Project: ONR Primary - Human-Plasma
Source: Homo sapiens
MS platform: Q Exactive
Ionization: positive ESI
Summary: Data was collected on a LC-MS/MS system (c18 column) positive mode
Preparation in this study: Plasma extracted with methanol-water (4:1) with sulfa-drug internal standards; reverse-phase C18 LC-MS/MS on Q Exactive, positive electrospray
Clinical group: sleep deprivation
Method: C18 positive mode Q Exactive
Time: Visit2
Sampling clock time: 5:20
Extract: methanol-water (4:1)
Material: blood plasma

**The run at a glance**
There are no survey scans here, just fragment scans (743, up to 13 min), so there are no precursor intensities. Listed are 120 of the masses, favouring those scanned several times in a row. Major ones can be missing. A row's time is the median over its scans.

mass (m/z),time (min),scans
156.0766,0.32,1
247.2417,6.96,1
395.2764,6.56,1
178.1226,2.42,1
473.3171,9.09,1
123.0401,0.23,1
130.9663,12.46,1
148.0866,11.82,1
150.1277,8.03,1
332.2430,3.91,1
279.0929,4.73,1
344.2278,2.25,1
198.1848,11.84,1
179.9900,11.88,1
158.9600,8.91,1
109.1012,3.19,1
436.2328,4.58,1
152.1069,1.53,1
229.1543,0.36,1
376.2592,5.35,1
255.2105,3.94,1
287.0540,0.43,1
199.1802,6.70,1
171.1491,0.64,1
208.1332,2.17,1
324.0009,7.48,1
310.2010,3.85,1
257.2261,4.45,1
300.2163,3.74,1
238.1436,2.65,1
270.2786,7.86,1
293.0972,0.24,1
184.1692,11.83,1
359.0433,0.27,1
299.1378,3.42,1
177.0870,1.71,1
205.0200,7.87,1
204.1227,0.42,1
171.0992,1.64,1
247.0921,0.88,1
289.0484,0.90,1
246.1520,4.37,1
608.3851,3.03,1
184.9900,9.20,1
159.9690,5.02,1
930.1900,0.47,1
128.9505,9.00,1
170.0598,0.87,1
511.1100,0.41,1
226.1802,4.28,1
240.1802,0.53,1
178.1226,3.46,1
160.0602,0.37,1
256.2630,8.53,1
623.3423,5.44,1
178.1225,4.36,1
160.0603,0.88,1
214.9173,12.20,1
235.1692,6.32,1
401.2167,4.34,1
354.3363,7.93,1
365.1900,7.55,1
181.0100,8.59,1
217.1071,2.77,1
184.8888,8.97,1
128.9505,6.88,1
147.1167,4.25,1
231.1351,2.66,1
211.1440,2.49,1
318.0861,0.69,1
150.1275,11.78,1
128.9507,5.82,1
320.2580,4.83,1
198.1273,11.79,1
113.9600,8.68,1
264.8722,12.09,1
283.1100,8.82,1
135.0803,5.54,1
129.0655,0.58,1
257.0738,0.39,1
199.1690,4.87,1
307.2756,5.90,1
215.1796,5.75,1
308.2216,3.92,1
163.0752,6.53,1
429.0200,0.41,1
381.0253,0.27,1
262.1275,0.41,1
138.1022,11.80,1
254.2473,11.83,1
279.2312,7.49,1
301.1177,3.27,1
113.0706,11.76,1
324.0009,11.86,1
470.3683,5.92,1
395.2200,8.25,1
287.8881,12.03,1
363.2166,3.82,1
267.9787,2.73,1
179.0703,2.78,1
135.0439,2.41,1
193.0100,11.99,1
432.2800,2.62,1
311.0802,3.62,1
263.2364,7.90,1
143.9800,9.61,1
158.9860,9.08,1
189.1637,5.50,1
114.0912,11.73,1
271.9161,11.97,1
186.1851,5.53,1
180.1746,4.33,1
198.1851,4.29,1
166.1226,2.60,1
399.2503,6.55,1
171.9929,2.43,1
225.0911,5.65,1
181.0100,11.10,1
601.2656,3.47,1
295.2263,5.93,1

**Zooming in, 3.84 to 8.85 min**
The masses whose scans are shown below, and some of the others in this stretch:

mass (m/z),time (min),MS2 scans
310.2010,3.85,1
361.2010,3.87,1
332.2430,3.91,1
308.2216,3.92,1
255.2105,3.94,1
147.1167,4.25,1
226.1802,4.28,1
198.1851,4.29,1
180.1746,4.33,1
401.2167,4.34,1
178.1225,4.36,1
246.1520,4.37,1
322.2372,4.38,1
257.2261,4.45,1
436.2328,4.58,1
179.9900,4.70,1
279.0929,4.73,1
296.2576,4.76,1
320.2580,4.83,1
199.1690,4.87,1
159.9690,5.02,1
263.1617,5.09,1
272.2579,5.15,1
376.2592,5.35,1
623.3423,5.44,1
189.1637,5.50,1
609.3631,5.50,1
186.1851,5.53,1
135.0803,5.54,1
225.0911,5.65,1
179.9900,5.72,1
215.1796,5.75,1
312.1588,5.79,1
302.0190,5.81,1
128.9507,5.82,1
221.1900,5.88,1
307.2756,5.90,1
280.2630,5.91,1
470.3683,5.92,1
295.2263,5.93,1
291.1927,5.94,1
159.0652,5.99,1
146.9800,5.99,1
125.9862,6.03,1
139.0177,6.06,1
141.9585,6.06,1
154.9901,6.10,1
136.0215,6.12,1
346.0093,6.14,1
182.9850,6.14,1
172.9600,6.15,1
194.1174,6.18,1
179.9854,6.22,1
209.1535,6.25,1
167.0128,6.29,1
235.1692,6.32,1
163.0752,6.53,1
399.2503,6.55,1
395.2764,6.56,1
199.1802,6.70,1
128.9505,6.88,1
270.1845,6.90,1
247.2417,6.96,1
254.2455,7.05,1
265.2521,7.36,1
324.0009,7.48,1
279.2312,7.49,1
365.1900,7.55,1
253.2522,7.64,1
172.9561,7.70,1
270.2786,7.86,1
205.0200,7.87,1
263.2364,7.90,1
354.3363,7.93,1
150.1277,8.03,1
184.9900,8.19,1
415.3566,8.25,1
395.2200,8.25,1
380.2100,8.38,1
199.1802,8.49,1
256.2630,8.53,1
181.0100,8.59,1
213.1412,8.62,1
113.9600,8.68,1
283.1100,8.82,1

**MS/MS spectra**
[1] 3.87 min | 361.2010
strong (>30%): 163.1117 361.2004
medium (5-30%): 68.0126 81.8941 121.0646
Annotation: Ion formula probably C21H29O5+. Confidence 0.72.
Annotated peaks:
361.2004 = C21H29O5+ precursor
163.1117 = C11H15O+
121.0646 = C8H9O+

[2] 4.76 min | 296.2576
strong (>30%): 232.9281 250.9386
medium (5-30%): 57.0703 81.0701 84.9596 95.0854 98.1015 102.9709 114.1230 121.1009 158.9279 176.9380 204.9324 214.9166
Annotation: Reads as inorganic or metal-containing ion. Confidence 0.80.

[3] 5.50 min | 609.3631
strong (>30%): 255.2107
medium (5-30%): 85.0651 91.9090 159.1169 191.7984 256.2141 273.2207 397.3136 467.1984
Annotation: Ion formula probably C33H53O10+. Confidence 0.72.
Annotated peaks:
273.2207 = C19H29O+
255.2107 = C19H27+
159.1169 = C12H15+
85.0651 = C5H9O+

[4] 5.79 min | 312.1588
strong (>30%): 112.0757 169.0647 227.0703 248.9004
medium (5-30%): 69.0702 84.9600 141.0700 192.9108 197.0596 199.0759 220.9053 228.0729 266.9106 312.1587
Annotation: Tentatively Piperettine, O=C(C=CC=CC=Cc1ccc2c(c1)OCO2)N1CCCCC1 (C19H21NO3, [M+H]+). Confidence 0.70. Class: Benzodioxoles.
Possible structures for C19H21NO3 [M+H]+ (probability):
Piperettine, O=C(C=CC=CC=Cc1ccc2c(c1)OCO2)N1CCCCC1: 70%
other: 30%
Annotated peaks:
312.1587 = C19H22NO3+ precursor
227.0703 = C14H11O3+ (loss of C5H11N)
199.0759 = C13H11O2+
197.0596 = C13H9O2+
169.0647 = C12H9O+
141.0700 = C11H9+
112.0757 = C6H10NO+
69.0702 = C5H9+

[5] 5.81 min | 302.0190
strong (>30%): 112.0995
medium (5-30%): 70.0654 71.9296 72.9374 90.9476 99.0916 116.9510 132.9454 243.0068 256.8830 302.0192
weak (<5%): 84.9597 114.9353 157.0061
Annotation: Reads as inorganic or metal-containing ion. This scan alone may not settle the call. Confidence 0.76.

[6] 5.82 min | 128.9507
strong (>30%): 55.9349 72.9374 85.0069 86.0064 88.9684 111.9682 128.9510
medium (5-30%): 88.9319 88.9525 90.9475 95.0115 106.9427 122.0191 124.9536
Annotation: Reads as inorganic or metal-containing ion. Confidence 0.80.

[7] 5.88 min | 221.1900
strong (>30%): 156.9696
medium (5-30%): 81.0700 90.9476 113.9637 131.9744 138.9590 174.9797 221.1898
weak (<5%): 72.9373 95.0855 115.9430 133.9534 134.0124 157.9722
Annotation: Reads as inorganic or metal-containing ion. Confidence 0.80.

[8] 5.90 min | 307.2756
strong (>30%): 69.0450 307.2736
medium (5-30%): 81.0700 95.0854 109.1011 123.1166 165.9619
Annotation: Ion C19H35N2O+, likely [M+H]+ of C19H34N2O; structure open. Confidence 0.70.
Annotated peaks:
307.2736 = C19H35N2O+ precursor
123.1166 = C9H15+
109.1011 = C8H13+
95.0854 = C7H11+
81.0700 = C6H9+
69.0450 = C3H5N2+

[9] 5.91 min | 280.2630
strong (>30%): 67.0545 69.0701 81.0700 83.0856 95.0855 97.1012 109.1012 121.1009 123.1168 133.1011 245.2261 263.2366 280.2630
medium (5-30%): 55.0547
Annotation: Composition C18H34NO+; not identified further. Confidence 1.00. Class: Fatty Acyls.
Annotated peaks:
280.2630 = C18H34NO+ precursor
263.2366 = C18H31O+ (loss of NH3)
245.2261 = C18H29+ (loss of H2O + NH3)
133.1011 = C10H13+
123.1168 = C9H15+
121.1009 = C9H13+
109.1012 = C8H13+
97.1012 = C7H13+
95.0855 = C7H11+
83.0856 = C6H11+
81.0700 = C6H9+
69.0701 = C5H9+
67.0545 = C5H7+
55.0547 = C4H7+

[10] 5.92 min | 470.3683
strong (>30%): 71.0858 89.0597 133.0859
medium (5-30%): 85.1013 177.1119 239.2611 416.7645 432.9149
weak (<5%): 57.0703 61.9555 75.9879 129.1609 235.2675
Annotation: Tentatively CCCCCCCCCOCCOCCOCCOCCOCCOCCOCCO or a related isomer (C23H48O8, [M+NH4]+). Confidence 0.52. Class: Organooxygen compounds.
Possible structures for C23H48O8 [M+NH4]+ (probability):
CCCCCCCCCOCCOCCOCCOCCOCCOCCOCCO: 41%
CCC(C)CCCCCOCCOCCOCCOCCOCCOCCOCCO (in silico): 3%
CC(C)CCCCCCOCCOCCOCCOCCOCCOCCOCCO (in silico): 3%
other: 53%
Annotated peaks:
177.1119 = C8H17O4+
133.0859 = C6H13O3+
89.0597 = C4H9O2+
85.1013 = C6H13+
71.0858 = C5H11+
57.0703 = C4H9+

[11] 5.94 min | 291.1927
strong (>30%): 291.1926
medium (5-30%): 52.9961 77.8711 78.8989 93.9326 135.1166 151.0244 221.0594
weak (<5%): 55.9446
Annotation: Composition C16H28NaO3+; not identified further. This ion alone may not settle the call.

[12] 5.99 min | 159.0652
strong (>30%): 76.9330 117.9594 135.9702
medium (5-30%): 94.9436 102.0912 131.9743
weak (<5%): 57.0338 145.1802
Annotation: Reads as inorganic or metal-containing ion. Confidence 0.80.

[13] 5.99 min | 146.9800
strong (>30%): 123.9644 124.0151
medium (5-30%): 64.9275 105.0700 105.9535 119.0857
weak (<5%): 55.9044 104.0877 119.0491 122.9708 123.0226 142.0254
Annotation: Reads as inorganic or metal-containing ion. This scan alone may not settle the call. Confidence 0.78.

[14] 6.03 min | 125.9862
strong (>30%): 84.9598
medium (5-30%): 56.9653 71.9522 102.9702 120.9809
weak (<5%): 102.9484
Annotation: Reads as calcium adduct ion (CaC3H4NO2+). Confidence 0.65.

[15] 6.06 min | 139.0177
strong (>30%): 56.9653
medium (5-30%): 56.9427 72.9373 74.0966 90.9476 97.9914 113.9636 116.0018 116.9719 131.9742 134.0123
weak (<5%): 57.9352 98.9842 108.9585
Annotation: Reads as inorganic or metal-containing ion. Confidence 0.80.

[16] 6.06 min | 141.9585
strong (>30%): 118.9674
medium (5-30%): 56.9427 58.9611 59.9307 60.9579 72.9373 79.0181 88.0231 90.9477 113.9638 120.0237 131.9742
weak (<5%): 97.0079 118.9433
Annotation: Reads as inorganic or metal-containing ion. Confidence 0.80.

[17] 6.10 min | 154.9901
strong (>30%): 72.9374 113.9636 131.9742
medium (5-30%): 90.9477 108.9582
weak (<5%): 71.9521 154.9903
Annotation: Reads as inorganic or metal-containing ion. Confidence 0.80.

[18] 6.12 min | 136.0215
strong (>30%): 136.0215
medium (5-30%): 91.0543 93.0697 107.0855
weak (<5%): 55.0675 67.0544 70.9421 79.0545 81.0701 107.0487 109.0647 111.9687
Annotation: Ion formula probably C7H6NS+.

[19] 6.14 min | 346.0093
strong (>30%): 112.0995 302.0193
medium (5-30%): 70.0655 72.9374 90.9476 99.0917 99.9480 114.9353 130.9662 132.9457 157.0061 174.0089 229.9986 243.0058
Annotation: Reads as iron adduct ion (FeC10H14N2O8+). Confidence 0.67.

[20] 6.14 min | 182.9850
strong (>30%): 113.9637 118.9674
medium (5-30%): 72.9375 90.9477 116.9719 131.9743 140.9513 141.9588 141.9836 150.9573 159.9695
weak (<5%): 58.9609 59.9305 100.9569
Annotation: Reads as inorganic or metal-containing ion. Confidence 0.80.

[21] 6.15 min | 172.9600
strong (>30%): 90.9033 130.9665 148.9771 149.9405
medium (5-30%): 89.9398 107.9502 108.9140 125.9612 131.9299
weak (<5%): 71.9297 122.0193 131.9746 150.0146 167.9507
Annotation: Reads as inorganic or metal-containing ion. Confidence 0.80.

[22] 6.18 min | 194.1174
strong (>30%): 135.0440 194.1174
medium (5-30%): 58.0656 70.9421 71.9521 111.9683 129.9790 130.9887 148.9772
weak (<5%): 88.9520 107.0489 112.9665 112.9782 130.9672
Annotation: Tentatively (4-carboxyphenyl)methyl-trimethylazanium, C[N+](C)(C)Cc1ccc(C(=O)O)cc1 (C11H16NO2, [M]+). Confidence 0.52.
Possible structures for C11H16NO2 [M]+ (probability):
(4-carboxyphenyl)methyl-trimethylazanium, C[N+](C)(C)Cc1ccc(C(=O)O)cc1: 52%
other: 48%
Annotated peaks:
194.1174 = C11H16NO2+ precursor
135.0440 = C8H7O2+ (loss of C3H9N)
107.0489 = C7H7O+ (loss of C4H9NO)
58.0656 = C3H8N+

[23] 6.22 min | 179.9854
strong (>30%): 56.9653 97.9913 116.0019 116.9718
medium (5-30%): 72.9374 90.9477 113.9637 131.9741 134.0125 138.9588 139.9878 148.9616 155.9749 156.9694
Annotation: Reads as inorganic or metal-containing ion. Confidence 0.80.

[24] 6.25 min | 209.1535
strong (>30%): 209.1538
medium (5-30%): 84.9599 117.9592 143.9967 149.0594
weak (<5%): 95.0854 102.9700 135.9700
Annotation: Composition C13H21O2+; not identified further. This scan alone may not settle the call.

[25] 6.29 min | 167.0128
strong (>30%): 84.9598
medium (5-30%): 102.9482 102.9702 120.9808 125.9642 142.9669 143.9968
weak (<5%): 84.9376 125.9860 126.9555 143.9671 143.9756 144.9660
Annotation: Reads as inorganic or metal-containing ion. Confidence 0.80.

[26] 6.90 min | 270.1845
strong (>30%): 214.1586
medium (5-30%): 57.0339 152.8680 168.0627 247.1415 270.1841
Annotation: Ion C18H24NO+, likely [M+H]+ of C18H23NO; structure open. Confidence 0.77.
Annotated peaks:
270.1841 = C18H24NO+ precursor
214.1586 = C15H20N+ (loss of C3H4O)
57.0339 = C3H5O+

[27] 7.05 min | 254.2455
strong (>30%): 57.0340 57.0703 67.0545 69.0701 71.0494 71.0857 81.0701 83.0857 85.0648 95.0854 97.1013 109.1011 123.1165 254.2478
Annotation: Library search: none. No confident formula.

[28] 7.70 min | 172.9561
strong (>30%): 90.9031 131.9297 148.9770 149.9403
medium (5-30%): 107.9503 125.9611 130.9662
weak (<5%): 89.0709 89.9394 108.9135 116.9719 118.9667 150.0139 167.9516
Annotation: Reads as inorganic or metal-containing ion. Confidence 0.80.

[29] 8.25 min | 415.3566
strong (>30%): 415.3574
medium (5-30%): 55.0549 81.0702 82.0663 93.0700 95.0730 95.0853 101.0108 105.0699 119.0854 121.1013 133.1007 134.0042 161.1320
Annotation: Ion C28H47O2+, likely [M+H]+ of C28H46O2; structure open. Confidence 0.84. Class: Steroids and steroid derivatives.
Possible structures for C28H46O2 [M+H]+ (probability):
Cholesterol Formate, CC(C)CCCC(C)C1CCC2C3CC=C4CC(OC=O)CCC4(C)C3CCC12C: 32%
CC(C)C(C)C=CC(C)C1CCC2C3CC(=O)C4CC(O)CCC4(C)C3CCC12C: 7%
CC(CO)CCC=C1OC2CC3C4CCC5CCCCC5(C)C4CCC3(C)C2C1C: 7%
CC(CCC1(C(C)C)CO1)C1CCC2C3CC=C4CC(O)CCC4(C)C3CCC12C: 3%
other: 51%
Annotated peaks:
415.3574 = C28H47O2+ precursor
161.1320 = C12H17+
133.1007 = C10H13+
121.1013 = C9H13+
119.0854 = C9H11+
105.0699 = C8H9+
95.0853 = C7H11+
93.0700 = C7H9+
81.0702 = C6H9+
55.0549 = C4H7+

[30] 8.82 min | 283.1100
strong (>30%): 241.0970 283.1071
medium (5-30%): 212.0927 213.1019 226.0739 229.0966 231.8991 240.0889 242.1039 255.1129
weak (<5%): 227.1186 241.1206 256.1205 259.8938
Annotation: Ion C16H15N2O3+, likely [M+H]+ of C16H14N2O3; structure open. Confidence 0.75.
Annotated peaks:
283.1071 = C16H15N2O3+ precursor
255.1129 = C15H15N2O2+ (loss of CO)
242.1039 = C14H14N2O2+•
241.0970 = C14H13N2O2+ (loss of C2H2O)
240.0889 = C14H12N2O2+•
229.0966 = C13H13N2O2+ (loss of C3H2O)
227.1186 = C14H15N2O+ (loss of C2O2)
226.0739 = C13H10N2O2+•
213.1019 = C13H13N2O+ (loss of C3H2O2)

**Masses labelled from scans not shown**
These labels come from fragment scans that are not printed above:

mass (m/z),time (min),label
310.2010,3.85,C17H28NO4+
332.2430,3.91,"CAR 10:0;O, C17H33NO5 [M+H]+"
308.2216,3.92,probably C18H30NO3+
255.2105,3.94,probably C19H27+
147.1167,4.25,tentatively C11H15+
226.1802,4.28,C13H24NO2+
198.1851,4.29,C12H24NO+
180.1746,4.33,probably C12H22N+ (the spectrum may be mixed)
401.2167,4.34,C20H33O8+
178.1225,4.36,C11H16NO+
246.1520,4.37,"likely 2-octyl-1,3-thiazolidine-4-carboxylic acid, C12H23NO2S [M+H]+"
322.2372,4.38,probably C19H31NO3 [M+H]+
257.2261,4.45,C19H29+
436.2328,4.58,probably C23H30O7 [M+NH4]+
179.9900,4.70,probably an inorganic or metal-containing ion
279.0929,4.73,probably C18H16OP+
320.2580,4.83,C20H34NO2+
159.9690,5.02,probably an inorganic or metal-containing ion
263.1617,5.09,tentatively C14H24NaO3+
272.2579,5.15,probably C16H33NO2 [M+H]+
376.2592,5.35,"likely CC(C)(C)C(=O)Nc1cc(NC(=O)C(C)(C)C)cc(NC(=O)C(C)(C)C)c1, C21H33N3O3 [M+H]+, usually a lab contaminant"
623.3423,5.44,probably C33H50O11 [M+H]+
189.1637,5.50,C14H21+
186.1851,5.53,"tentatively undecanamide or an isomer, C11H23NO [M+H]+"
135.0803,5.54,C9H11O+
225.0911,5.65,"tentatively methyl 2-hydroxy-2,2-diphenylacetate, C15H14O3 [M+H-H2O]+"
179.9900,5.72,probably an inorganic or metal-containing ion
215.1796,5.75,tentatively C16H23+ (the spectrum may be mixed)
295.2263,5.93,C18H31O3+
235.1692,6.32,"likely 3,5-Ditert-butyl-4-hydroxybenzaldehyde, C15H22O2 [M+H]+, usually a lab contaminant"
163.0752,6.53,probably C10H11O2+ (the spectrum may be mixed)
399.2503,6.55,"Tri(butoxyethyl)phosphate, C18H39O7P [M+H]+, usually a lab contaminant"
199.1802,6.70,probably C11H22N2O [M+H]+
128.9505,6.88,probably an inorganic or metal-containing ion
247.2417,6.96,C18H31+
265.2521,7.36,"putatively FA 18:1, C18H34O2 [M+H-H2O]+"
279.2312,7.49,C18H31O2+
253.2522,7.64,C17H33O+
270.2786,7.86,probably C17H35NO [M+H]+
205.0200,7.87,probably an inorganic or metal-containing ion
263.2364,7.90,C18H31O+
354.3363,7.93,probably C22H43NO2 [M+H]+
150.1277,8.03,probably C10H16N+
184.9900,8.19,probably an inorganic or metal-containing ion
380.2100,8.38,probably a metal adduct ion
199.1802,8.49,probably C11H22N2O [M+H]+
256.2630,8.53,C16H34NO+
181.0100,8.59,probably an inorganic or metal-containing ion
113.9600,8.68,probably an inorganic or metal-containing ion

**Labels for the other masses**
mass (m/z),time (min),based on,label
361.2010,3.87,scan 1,tentatively C21H29O5+
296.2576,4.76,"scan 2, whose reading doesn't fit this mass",no label
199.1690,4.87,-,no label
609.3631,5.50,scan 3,tentatively C33H53O10+
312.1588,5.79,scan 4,"tentatively Piperettine, C19H21NO3 [M+H]+"
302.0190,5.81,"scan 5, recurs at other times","probably an inorganic or metal-containing ion (perhaps background, or a peak's tail)"
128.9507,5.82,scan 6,probably an inorganic or metal-containing ion
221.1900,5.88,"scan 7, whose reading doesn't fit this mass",no label
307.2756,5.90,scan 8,probably C19H34N2O [M+H]+
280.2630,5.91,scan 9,C18H34NO+
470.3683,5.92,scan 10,"tentatively CCCCCCCCCOCCOCCOCCOCCOCCOCCOCCO or an isomer, C23H48O8 [M+NH4]+, usually a lab contaminant"
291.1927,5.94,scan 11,probably C16H28NaO3+
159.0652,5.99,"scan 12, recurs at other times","probably an inorganic or metal-containing ion (perhaps background, or a peak's tail)"
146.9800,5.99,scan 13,probably an inorganic or metal-containing ion
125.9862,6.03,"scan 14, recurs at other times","probably a calcium adduct ion (perhaps background, or a peak's tail)"
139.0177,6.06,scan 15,probably an inorganic or metal-containing ion
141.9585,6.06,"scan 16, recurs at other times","probably an inorganic or metal-containing ion (perhaps background, or a peak's tail)"
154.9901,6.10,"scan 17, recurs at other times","probably an inorganic or metal-containing ion (perhaps background, or a peak's tail)"
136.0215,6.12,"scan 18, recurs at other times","tentatively C7H6NS+ (perhaps background, or a peak's tail)"
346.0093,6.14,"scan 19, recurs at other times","probably an iron adduct ion (perhaps background, or a peak's tail)"
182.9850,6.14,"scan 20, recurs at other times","probably an inorganic or metal-containing ion (perhaps background, or a peak's tail)"
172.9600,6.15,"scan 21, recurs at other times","probably an inorganic or metal-containing ion (perhaps background, or a peak's tail)"
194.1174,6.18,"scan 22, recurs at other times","tentatively (4-carboxyphenyl)methyl-trimethylazanium, C11H16NO2 [M]+, usually a lab contaminant (perhaps background, or a peak's tail)"
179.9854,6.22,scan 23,probably an inorganic or metal-containing ion
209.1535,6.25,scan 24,probably C13H21O2+
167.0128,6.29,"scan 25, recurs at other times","probably an inorganic or metal-containing ion (perhaps background, or a peak's tail)"
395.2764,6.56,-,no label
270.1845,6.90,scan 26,probably C18H23NO [M+H]+
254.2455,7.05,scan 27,no label
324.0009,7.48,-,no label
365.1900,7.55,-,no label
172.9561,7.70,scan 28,probably an inorganic or metal-containing ion
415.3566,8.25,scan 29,probably C28H46O2 [M+H]+
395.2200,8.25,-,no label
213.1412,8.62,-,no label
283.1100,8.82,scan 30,probably C16H14N2O3 [M+H]+